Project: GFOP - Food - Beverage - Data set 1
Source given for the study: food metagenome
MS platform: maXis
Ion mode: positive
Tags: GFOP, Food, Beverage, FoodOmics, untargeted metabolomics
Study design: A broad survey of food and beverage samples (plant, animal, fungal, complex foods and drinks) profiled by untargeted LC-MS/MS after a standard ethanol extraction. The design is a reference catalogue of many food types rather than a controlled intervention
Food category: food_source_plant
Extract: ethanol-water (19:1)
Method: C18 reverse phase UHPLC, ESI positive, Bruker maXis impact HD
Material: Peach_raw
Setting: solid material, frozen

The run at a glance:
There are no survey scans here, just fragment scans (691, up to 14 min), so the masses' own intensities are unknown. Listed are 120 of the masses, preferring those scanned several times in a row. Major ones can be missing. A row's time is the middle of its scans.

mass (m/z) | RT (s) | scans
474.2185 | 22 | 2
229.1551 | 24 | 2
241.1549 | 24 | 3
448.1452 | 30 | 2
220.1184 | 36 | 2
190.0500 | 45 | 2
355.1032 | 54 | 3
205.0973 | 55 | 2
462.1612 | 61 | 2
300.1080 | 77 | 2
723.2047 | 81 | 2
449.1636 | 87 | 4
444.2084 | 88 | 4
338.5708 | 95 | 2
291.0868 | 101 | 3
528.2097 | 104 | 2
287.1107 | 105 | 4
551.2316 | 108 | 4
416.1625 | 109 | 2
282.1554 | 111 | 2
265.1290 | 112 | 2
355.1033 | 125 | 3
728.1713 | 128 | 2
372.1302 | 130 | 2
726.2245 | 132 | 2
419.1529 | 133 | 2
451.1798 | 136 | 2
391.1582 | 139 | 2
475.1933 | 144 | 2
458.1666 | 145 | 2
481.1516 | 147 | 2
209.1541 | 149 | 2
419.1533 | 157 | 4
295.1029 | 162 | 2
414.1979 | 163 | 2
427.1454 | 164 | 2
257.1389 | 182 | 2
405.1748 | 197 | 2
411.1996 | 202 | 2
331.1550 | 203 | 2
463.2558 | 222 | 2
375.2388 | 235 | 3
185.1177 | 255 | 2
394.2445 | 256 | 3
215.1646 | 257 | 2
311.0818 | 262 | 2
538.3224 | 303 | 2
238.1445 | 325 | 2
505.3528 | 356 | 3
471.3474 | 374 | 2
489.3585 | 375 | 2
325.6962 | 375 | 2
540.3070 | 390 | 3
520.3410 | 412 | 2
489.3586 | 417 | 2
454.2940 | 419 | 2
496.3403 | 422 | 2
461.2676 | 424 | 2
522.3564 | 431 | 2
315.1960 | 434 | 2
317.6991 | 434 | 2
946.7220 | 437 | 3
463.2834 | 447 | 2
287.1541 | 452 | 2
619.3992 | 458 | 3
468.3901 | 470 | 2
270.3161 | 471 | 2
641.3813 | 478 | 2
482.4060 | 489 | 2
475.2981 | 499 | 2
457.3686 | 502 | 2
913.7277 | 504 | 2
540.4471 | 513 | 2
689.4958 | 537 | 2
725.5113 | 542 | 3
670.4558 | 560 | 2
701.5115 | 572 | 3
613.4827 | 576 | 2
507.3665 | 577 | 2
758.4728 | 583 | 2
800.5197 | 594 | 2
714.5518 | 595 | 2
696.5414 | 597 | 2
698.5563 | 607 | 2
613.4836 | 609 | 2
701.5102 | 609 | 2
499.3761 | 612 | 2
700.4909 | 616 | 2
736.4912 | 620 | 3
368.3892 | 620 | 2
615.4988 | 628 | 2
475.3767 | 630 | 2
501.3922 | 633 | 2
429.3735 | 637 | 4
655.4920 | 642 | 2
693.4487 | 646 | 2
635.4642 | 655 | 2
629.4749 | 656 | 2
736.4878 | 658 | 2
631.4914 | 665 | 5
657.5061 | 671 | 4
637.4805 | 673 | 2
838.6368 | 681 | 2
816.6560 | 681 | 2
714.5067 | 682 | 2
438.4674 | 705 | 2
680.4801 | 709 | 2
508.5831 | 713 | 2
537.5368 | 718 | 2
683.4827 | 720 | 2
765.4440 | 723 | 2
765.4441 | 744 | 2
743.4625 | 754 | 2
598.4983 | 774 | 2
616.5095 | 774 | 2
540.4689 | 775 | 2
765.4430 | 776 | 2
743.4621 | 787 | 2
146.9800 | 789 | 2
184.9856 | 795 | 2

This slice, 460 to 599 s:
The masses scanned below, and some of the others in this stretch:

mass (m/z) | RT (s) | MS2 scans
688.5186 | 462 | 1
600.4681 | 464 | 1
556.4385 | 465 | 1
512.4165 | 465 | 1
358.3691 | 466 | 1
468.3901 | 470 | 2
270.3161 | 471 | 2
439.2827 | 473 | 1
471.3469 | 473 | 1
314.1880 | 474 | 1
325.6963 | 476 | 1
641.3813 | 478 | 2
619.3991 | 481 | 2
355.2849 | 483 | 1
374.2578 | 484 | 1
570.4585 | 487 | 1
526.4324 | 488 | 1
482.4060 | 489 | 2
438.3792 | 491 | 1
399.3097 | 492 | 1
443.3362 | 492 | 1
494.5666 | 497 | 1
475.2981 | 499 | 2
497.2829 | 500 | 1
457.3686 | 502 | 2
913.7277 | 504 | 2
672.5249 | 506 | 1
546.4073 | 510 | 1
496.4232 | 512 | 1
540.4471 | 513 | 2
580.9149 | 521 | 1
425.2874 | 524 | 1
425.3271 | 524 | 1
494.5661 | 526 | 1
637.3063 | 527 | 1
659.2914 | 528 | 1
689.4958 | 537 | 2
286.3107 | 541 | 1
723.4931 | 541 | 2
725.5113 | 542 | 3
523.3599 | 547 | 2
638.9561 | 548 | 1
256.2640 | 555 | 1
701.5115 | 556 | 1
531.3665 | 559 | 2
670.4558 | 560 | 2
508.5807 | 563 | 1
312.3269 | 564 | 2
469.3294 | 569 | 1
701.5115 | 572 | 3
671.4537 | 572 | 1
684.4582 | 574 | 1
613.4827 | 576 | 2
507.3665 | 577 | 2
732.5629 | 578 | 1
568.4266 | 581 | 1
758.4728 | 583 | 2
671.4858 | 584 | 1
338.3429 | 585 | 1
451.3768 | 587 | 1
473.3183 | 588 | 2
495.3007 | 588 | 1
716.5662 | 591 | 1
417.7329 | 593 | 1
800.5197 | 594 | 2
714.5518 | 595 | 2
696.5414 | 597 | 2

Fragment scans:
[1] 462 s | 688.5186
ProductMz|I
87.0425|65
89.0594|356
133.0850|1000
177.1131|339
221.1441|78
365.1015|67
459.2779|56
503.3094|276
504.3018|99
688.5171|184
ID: C34H74NO12+; most likely C34H70O12 as [M+NH4]+. No structure assigned. This scan alone may not settle the call.
Possible structures for C34H70O12 [M+NH4]+ (probability): 35% CCCCCCCCCCCCOCCOCCOCCOCCOCCOCCOCCOCCOCCOCCOCCO; 65% something else
Peak assignments: m/z 89.0594 C4H9O2+; m/z 133.0850 C6H13O3+; m/z 177.1131 C8H17O4+; m/z 459.2779 C20H43O11+; m/z 504.3018 C21H46NO12+; m/z 688.5171 precursor

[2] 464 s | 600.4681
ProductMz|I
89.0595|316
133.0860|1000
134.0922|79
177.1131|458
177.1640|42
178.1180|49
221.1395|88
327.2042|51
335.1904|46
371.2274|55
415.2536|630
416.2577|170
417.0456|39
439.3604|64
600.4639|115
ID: [M+NH4]+ of C30H62O10; probably Polidocanol, CCCCCCCCCCCCOCCOCCOCCOCCOCCOCCOCCOCCOCCO or a near isomer. Class: Organooxygen compounds.
Peak assignments: m/z 89.0595 C4H9O2+; m/z 133.0860 C6H13O3+; m/z 177.1640 C13H21+; m/z 371.2274 C16H35O9+; m/z 415.2536 C18H39O10+; m/z 600.4639 precursor

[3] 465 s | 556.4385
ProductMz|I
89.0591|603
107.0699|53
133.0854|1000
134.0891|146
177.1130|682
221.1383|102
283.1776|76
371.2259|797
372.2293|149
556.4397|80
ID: Small ions: 107.0699 C4H11O3+, 89.0591 C4H9O2+. Possible markers: 89.0591 (polyethylene glycol unit). No confident formula. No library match.

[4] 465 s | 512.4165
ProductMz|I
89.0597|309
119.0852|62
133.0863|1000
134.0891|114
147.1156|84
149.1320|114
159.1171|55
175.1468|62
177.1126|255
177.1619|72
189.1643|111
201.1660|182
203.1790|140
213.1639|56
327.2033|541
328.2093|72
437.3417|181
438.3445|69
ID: C26H58NO8+; most likely C26H54O8 as [M+NH4]+. No structure assigned. Class: Organooxygen compounds.
Possible structures for C26H54O8 [M+NH4]+ (probability): 28% Dodecylheptaglycol, CCCCCCCCCCCCOCCOCCOCCOCCOCCOCCOCCO; 5% CCCCCCCCCCC(C)OCCOCCOCCOCCOCCOCCOCCO (in silico); 67% something else
Peak assignments: m/z 89.0597 C4H9O2+; m/z 119.0852 C9H11+; m/z 133.0863 C6H13O3+; m/z 149.1320 C11H17+; m/z 159.1171 C12H15+; m/z 177.1126 C8H17O4+; m/z 189.1643 C14H21+; m/z 203.1790 C15H23+; m/z 213.1639 C16H21+

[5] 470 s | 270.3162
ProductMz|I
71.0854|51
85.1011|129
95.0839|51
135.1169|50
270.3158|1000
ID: Composition C18H40N+; not identified further. Class: Organonitrogen compounds.
Peak assignments: m/z 71.0854 C5H11+; m/z 85.1011 C6H13+; m/z 270.3158 precursor

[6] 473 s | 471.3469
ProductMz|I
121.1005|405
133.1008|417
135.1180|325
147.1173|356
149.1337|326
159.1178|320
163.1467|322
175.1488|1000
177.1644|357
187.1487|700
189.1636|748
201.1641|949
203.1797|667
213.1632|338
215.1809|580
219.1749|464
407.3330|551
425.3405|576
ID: Composition C30H47O4+; not identified further.
Peak assignments: m/z 121.1005 C9H13+; m/z 133.1008 C10H13+; m/z 147.1173 C11H15+; m/z 175.1488 C13H19+; m/z 177.1644 C13H21+; m/z 187.1487 C14H19+; m/z 189.1636 C14H21+; m/z 201.1641 C15H21+; m/z 203.1797 C15H23+; m/z 213.1632 C16H21+; m/z 219.1749 C15H23O+; m/z 425.3405 C29H45O2+ loss of CH2O2

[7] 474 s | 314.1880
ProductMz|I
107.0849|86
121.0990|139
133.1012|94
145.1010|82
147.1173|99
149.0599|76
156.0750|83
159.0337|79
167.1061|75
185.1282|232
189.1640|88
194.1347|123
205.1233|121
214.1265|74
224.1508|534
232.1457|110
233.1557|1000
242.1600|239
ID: Small ions: 147.1173 C11H15+, 145.1010 C11H13+, 133.1012 C10H13+, 107.0849 C8H11+. No confident formula. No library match.

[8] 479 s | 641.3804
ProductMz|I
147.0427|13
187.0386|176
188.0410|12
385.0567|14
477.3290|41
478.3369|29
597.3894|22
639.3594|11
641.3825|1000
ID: Tentative composition C39H54NaO6+. This scan alone may not settle the call.
Peak assignments: m/z 187.0386 C11H7O3+; m/z 597.3894 C38H54NaO4+ loss of CO2; m/z 641.3825 precursor

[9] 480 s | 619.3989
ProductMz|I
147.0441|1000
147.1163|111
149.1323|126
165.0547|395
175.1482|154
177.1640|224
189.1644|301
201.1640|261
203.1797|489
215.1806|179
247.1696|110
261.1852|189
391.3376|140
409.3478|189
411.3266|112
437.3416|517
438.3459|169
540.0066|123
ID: Tentatively 3-O-cis-Coumaroylmaslinic acid, CC1(C)CCC2(C(=O)O)CCC3(C)C(=CCC4C5(C)CC(O)C(OC(=O)C=Cc6ccc(O)cc6)C(C)(C)C5CCC43C)C2C1 or a related isomer (C39H54O6, [M+H]+). Class: Prenol lipids.
Possible structures for C39H54O6 [M+H]+ (probability): 17% 3-O-cis-Coumaroylmaslinic acid, CC1(C)CCC2(C(=O)O)CCC3(C)C(=CCC4C5(C)CC(O)C(OC(=O)C=Cc6ccc(O)cc6)C(C)(C)C5CCC43C)C2C1; 9% CC1CCC2(C(=O)O)CCC3(C)C(=CCC4C5(C)CC(O)C(OC(=O)C=Cc6ccc(O)cc6)C(C)(C)C5CCC43C)C2C1C; 74% something else
Peak assignments: m/z 147.0441 C9H7O2+; m/z 147.1163 C11H15+; m/z 149.1323 C11H17+; m/z 165.0547 C9H9O3+; m/z 175.1482 C13H19+; m/z 177.1640 C13H21+; m/z 189.1644 C14H21+; m/z 201.1640 C15H21+; m/z 203.1797 C15H23+; m/z 247.1696 C16H23O2+; m/z 261.1852 C17H25O2+; m/z 391.3376 C29H43+; m/z 409.3478 C29H45O+; m/z 411.3266 C28H43O2+; m/z 437.3416 C30H45O2+

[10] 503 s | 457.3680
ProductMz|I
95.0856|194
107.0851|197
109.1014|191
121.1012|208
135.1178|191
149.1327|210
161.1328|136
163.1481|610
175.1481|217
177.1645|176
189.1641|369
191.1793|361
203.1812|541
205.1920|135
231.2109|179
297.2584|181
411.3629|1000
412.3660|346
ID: C30H49O3+; most likely C30H48O3 as [M+H]+. No structure assigned. Class: Prenol lipids.
Peak assignments: m/z 95.0856 C7H11+; m/z 107.0851 C8H11+; m/z 109.1014 C8H13+; m/z 121.1012 C9H13+; m/z 149.1327 C11H17+; m/z 161.1328 C12H17+; m/z 163.1481 C12H19+; m/z 175.1481 C13H19+; m/z 177.1645 C13H21+; m/z 189.1641 C14H21+; m/z 191.1793 C14H23+; m/z 231.2109 C17H27+; m/z 297.2584 C22H33+; m/z 411.3629 C29H47O+ loss of CH2O2

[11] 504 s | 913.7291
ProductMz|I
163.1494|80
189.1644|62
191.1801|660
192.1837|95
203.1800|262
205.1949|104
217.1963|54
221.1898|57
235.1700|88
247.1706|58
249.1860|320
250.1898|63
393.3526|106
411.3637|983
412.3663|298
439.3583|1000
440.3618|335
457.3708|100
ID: Elutes with scan 10, and the two masses fit one molecule, C30H48O3, as [M+H]+ there and [2M+H]+ here. That would make the ion C60H97O6+.
Peak assignments: m/z 189.1644 C14H21+; m/z 191.1801 C14H23+; m/z 203.1800 C15H23+; m/z 205.1949 C15H25+; m/z 221.1898 C15H25O+; m/z 235.1700 C15H23O2+; m/z 249.1860 C16H25O2+; m/z 393.3526 C29H45+; m/z 411.3637 C29H47O+; m/z 439.3583 C30H47O2+

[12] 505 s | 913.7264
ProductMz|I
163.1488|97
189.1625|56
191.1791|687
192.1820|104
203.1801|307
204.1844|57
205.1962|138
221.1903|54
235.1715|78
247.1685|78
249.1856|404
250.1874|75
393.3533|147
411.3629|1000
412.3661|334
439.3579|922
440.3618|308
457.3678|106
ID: Elutes with scan 10, and together they fit one molecule, C30H48O3, as [M+H]+ there and [2M+H]+ here. So this ion is probably C60H97O6+.
Peak assignments: m/z 163.1488 C12H19+; m/z 191.1791 C14H23+; m/z 203.1801 C15H23+; m/z 221.1903 C15H25O+; m/z 247.1685 C16H23O2+; m/z 249.1856 C16H25O2+; m/z 393.3533 C29H45+; m/z 411.3629 C29H47O+; m/z 439.3579 C30H47O2+; m/z 457.3678 C30H49O3+

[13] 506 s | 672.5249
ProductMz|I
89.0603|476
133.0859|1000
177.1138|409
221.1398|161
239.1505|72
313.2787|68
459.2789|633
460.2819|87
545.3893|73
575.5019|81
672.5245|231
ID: Composition C34H74NO11+; not identified further. Class: Organooxygen compounds.
Peak assignments: m/z 89.0603 C4H9O2+; m/z 133.0859 C6H13O3+; m/z 177.1138 C11H15NO+•; m/z 459.2789 C20H43O11+; m/z 672.5245 precursor

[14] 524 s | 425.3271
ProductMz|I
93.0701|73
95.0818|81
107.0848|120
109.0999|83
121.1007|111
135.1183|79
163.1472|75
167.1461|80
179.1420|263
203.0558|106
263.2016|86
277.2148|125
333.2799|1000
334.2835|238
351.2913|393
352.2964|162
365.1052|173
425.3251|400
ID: Small ions: 121.1007 C9H13+, 107.0848 C8H11+, 93.0701 C7H9+. No confident formula. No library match.

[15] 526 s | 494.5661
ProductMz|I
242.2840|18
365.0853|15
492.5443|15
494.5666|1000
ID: Composition C34H72N+; not identified further.

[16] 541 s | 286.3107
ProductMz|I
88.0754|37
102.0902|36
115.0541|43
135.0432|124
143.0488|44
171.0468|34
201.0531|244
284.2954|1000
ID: Tentative composition C18H40NO+.

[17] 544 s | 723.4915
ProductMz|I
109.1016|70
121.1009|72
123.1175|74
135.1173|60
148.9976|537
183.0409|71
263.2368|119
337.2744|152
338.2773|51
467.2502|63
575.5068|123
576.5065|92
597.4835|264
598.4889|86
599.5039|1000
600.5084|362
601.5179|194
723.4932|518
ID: Tentative composition C39H73NaO8P+.
Peak assignments: m/z 109.1016 C8H13+; m/z 121.1009 C9H13+; m/z 123.1175 C9H15+; m/z 135.1173 C10H15+; m/z 148.9976 C2H7NaO4P+; m/z 263.2368 C18H31O+; m/z 337.2744 C21H37O3+; m/z 601.5179 C37H70NaO4+; m/z 723.4932 precursor

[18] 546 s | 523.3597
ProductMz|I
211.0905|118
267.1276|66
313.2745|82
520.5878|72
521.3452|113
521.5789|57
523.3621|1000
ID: Tentative composition C28H52NaO7+. This scan alone may not settle the call.

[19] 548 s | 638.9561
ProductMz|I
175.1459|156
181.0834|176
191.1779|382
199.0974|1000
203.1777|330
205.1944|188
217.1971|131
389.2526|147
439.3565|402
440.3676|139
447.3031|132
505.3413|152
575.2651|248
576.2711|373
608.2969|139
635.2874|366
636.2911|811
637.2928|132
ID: No confident formula. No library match.

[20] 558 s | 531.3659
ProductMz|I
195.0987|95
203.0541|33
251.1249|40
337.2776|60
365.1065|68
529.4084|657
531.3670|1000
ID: Composition C30H52NaO6+; not identified further. This scan alone may not settle the call.

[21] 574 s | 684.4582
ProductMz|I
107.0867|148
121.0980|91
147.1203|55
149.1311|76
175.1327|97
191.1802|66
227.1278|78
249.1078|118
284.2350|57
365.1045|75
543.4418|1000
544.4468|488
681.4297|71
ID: Lipid: PE 32:4 (C37H66NO8P, [M+H]+).
Peak assignments: m/z 175.1327 C9H19O3+; m/z 191.1802 C14H23+; m/z 227.1278 C12H19O4+; m/z 543.4418 C35H59O4+

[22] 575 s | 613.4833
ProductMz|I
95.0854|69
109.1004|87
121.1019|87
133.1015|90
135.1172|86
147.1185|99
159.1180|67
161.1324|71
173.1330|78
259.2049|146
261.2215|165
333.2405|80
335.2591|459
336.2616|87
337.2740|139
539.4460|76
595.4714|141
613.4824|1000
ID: C39H65O5+; most likely C39H64O5 as [M+H]+. No structure assigned.
Peak assignments: m/z 95.0854 C7H11+; m/z 109.1004 C8H13+; m/z 121.1019 C9H13+; m/z 133.1015 C10H13+; m/z 135.1172 C10H15+; m/z 161.1324 C12H17+; m/z 173.1330 C13H17+; m/z 259.2049 C18H27O+; m/z 261.2215 C18H29O+; m/z 335.2591 C21H35O3+; m/z 337.2740 C21H37O3+; m/z 539.4460 C36H59O3+ loss of C3H6O2; m/z 595.4714 C39H63O4+ loss of H2O; m/z 613.4824 precursor

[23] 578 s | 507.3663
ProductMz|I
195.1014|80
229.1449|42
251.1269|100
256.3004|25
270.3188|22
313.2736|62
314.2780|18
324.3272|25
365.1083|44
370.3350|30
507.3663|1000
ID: Tentative composition C28H52NaO6+.
Peak assignments: m/z 195.1014 C11H15O3+; m/z 251.1269 C14H19O4+; m/z 313.2736 C19H37O3+; m/z 507.3663 precursor

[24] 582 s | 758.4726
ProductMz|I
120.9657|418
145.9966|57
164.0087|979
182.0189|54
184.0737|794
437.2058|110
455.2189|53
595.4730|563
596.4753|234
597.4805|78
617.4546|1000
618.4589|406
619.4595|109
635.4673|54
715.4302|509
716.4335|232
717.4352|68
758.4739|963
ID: Composition C41H70NNaO8P+; not identified further. Class: Glycerophospholipids.
Peak assignments: m/z 164.0087 C2H8NNaO4P+; m/z 182.0189 C2H10NNaO5P+; m/z 437.2058 C21H35NaO6P+; m/z 595.4730 C39H63O4+; m/z 715.4302 C39H65NaO8P+ loss of C2H5N; m/z 758.4739 precursor

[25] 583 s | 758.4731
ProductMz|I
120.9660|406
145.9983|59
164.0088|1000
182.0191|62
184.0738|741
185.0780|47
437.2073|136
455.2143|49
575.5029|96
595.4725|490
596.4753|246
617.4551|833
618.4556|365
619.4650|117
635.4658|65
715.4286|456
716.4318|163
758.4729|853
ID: Composition C41H70NNaO8P+; not identified further. Class: Glycerophospholipids.
Peak assignments: m/z 145.9983 C2H6NNaO3P+; m/z 164.0088 C2H8NNaO4P+; m/z 182.0191 C2H10NNaO5P+; m/z 595.4725 C39H63O4+; m/z 715.4286 C39H65NaO8P+ loss of C2H5N; m/z 758.4729 precursor

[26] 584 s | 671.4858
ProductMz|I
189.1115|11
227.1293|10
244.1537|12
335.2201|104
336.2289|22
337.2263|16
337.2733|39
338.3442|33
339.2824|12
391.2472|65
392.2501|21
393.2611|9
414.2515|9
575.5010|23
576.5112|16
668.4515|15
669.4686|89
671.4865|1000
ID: Tentative composition C39H68NaO7+.
Peak assignments: m/z 189.1115 C9H17O4+; m/z 336.2289 C20H32O4+•; m/z 337.2733 C21H37O3+; m/z 393.2611 C21H38NaO5+; m/z 576.5112 C37H68O4+•; m/z 671.4865 precursor

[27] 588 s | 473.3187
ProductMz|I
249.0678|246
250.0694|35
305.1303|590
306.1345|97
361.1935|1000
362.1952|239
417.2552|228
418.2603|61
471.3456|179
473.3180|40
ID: C29H46O3P+; most likely C29H45O3P as [M+H]+. No structure assigned.
Possible structures for C29H45O3P [M+H]+ (probability): 25% CC(C)(C)c1ccc(OP(C)(=O)Oc2ccc(C(C)(C)C)cc2C(C)(C)C)c(C(C)(C)C)c1; 14% bis(2,4-ditert-butylphenyl) methyl phosphite, COP(Oc1ccc(C(C)(C)C)cc1C(C)(C)C)Oc1ccc(C(C)(C)C)cc1C(C)(C)C; 11% Cc1cc(C(C)(C)C)c(OP(O)Oc2ccc(C(C)(C)C)cc2C(C)(C)C)c(C(C)(C)C)c1; 50% something else
Peak assignments: m/z 249.0678 C13H14O3P+; m/z 305.1303 C17H22O3P+; m/z 361.1935 C21H30O3P+; m/z 417.2552 C25H38O3P+ loss of C4H8; m/z 473.3180 precursor

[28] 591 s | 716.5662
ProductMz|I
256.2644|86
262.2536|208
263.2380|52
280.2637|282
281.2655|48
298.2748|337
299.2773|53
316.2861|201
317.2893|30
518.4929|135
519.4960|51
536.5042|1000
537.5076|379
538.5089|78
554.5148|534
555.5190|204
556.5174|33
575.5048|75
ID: C40H78NO9+; most likely C40H77NO9 as [M+H]+. No structure assigned.
Peak assignments: m/z 256.2644 C16H34NO+; m/z 262.2536 C18H32N+; m/z 263.2380 C18H31O+; m/z 280.2637 C18H34NO+; m/z 298.2748 C18H36NO2+; m/z 518.4929 C34H64NO2+; m/z 536.5042 C34H66NO3+; m/z 554.5148 C34H68NO4+; m/z 575.5048 C37H67O4+

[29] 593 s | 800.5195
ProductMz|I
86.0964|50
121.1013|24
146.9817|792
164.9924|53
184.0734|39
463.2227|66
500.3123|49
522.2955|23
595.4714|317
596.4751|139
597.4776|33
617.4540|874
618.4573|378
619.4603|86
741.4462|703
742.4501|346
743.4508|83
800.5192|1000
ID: C44H76NNaO8P+; most likely C44H76NO8P as [M+Na]+. No structure assigned.
Peak assignments: m/z 86.0964 C5H12N+; m/z 146.9817 C2H5NaO4P+; m/z 164.9924 C2H7NaO5P+; m/z 741.4462 C41H67NaO8P+ loss of C3H9N; m/z 800.5192 precursor

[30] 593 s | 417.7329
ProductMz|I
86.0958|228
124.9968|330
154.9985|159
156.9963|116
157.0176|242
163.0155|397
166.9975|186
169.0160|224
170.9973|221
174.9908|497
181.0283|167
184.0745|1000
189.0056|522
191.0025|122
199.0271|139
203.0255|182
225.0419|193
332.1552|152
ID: Small ions: 86.0958 C5H12N+. No confident formula. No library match.

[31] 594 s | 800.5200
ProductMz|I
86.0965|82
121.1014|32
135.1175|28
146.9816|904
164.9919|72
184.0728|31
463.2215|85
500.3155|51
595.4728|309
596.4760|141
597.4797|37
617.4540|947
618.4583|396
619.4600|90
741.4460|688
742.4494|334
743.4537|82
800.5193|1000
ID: C44H76NNaO8P+; most likely C44H76NO8P as [M+Na]+. No structure assigned. Class: Glycerophospholipids.
Peak assignments: m/z 86.0965 C5H12N+; m/z 146.9816 C2H5NaO4P+; m/z 164.9919 C2H7NaO5P+; m/z 463.2215 C23H37NaO6P+; m/z 500.3155 C26H47NO6P+; m/z 595.4728 C39H63O4+; m/z 741.4460 C41H67NaO8P+ loss of C3H9N; m/z 800.5193 precursor

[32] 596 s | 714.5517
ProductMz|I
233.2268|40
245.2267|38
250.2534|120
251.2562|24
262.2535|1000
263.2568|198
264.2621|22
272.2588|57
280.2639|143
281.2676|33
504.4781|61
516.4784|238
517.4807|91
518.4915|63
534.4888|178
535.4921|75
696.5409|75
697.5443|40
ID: A weak lead: HexCer 34:2;O3, C40H75NO9, [M+H]+.
Peak assignments: m/z 233.2268 C17H29+; m/z 250.2534 C17H32N+; m/z 262.2535 C18H32N+; m/z 272.2588 C16H34NO2+; m/z 280.2639 C18H34NO+; m/z 504.4781 C33H62NO2+; m/z 516.4784 C34H62NO2+; m/z 518.4915 C34H64NO2+; m/z 534.4888 C34H64NO3+; m/z 696.5409 C40H74NO8+ loss of H2O

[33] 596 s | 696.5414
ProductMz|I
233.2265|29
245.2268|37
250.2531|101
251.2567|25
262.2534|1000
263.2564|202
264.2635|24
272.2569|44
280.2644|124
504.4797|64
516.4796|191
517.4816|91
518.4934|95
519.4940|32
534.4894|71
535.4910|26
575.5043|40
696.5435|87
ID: Elutes with scan 32, and the two masses fit one molecule, C40H75NO9, as [M+H]+ there and [M+H-H2O]+ here. So this ion is probably C40H74NO8+.
Peak assignments: m/z 250.2531 C17H32N+; m/z 262.2534 C18H32N+; m/z 280.2644 C18H34NO+; m/z 504.4797 C33H62NO2+; m/z 516.4796 C34H62NO2+; m/z 518.4934 C34H64NO2+; m/z 534.4894 C34H64NO3+; m/z 575.5043 C37H67O4+; m/z 696.5435 precursor

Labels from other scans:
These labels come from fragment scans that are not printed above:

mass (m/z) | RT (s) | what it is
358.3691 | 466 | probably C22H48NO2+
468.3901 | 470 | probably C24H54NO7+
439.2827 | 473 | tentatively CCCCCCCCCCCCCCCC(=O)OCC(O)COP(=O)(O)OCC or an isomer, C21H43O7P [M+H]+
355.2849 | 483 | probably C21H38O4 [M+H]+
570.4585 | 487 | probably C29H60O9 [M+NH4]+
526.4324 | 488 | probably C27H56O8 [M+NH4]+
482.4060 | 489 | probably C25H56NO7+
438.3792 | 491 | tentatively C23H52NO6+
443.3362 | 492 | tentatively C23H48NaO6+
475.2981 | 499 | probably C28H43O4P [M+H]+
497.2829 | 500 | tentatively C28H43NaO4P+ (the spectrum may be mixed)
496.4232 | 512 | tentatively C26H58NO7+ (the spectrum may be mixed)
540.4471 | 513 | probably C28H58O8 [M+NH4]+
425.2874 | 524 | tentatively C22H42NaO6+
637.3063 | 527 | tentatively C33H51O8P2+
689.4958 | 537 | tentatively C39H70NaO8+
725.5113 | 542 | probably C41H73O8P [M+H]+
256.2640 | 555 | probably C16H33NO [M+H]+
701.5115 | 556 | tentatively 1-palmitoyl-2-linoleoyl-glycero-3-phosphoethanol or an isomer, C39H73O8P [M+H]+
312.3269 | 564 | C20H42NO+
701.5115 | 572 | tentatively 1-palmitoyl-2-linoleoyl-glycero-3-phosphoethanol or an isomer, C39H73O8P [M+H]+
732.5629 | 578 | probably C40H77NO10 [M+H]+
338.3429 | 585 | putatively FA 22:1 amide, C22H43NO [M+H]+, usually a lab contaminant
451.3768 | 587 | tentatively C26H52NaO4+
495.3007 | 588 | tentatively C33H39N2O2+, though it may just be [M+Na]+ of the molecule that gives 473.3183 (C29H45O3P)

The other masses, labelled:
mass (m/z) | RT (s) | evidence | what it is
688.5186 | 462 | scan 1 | probably C34H70O12 [M+NH4]+
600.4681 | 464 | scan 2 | likely Polidocanol or an isomer, C30H62O10 [M+NH4]+, usually a lab contaminant
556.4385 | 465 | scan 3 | unassigned
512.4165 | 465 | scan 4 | probably C26H54O8 [M+NH4]+
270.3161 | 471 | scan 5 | C18H40N+
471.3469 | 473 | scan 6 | C30H47O4+
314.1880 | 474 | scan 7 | unassigned
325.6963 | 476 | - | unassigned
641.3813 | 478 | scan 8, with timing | probably [M+Na]+ of the molecule that gives 619.3991 (tentatively 3-O-cis-Coumaroylmaslinic acid or an isomer)
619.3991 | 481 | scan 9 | tentatively 3-O-cis-Coumaroylmaslinic acid or an isomer, C39H54O6 [M+H]+
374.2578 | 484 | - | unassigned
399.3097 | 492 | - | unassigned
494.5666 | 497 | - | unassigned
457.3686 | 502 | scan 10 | probably C30H48O3 [M+H]+
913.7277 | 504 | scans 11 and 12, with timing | probably [2M+H]+ of the molecule that gives 457.3686 (C30H48O3)
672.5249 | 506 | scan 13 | C34H74NO11+
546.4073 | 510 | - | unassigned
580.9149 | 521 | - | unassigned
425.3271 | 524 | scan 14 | unassigned
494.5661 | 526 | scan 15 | probably C34H72N+
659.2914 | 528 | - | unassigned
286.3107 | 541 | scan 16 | tentatively C18H40NO+
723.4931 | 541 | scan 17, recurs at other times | tentatively C39H73NaO8P+ (perhaps background, or a peak's tail)
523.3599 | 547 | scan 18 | tentatively C28H52NaO7+
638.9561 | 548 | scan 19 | unassigned
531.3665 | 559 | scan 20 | probably C30H52NaO6+
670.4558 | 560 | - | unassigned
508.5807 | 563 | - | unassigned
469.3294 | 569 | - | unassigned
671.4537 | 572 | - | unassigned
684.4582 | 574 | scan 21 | PE 32:4, C37H66NO8P [M+H]+
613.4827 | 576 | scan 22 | probably C39H64O5 [M+H]+
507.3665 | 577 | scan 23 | tentatively C28H52NaO6+
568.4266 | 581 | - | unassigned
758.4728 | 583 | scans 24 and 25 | C41H70NNaO8P+
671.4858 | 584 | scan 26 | tentatively C39H68NaO7+
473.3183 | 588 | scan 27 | probably C29H45O3P [M+H]+
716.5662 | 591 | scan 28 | probably C40H77NO9 [M+H]+
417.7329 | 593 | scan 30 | unassigned
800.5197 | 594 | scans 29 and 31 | probably C44H76NO8P [M+Na]+
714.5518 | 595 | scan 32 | tentatively HexCer 34:2;O3, C40H75NO9 [M+H]+
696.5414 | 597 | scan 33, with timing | probably [M+H-H2O]+ of the molecule that gives 714.5518 (tentatively HexCer 34:2;O3)

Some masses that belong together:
- At 481 s, 2 masses probably come from one molecule, tentatively 3-O-cis-Coumaroylmaslinic acid or an isomer (C39H54O6): 619.3991 [M+H]+ and 641.3813 [M+Na]+.
- At 502 s, 2 masses probably come from one molecule, C30H48O3: 457.3686 [M+H]+ and 913.7277 [2M+H]+.
- At 595 s, 2 masses probably come from one molecule, tentatively HexCer 34:2;O3 (C40H75NO9): 714.5518 [M+H]+ and 696.5414 [M+H-H2O]+.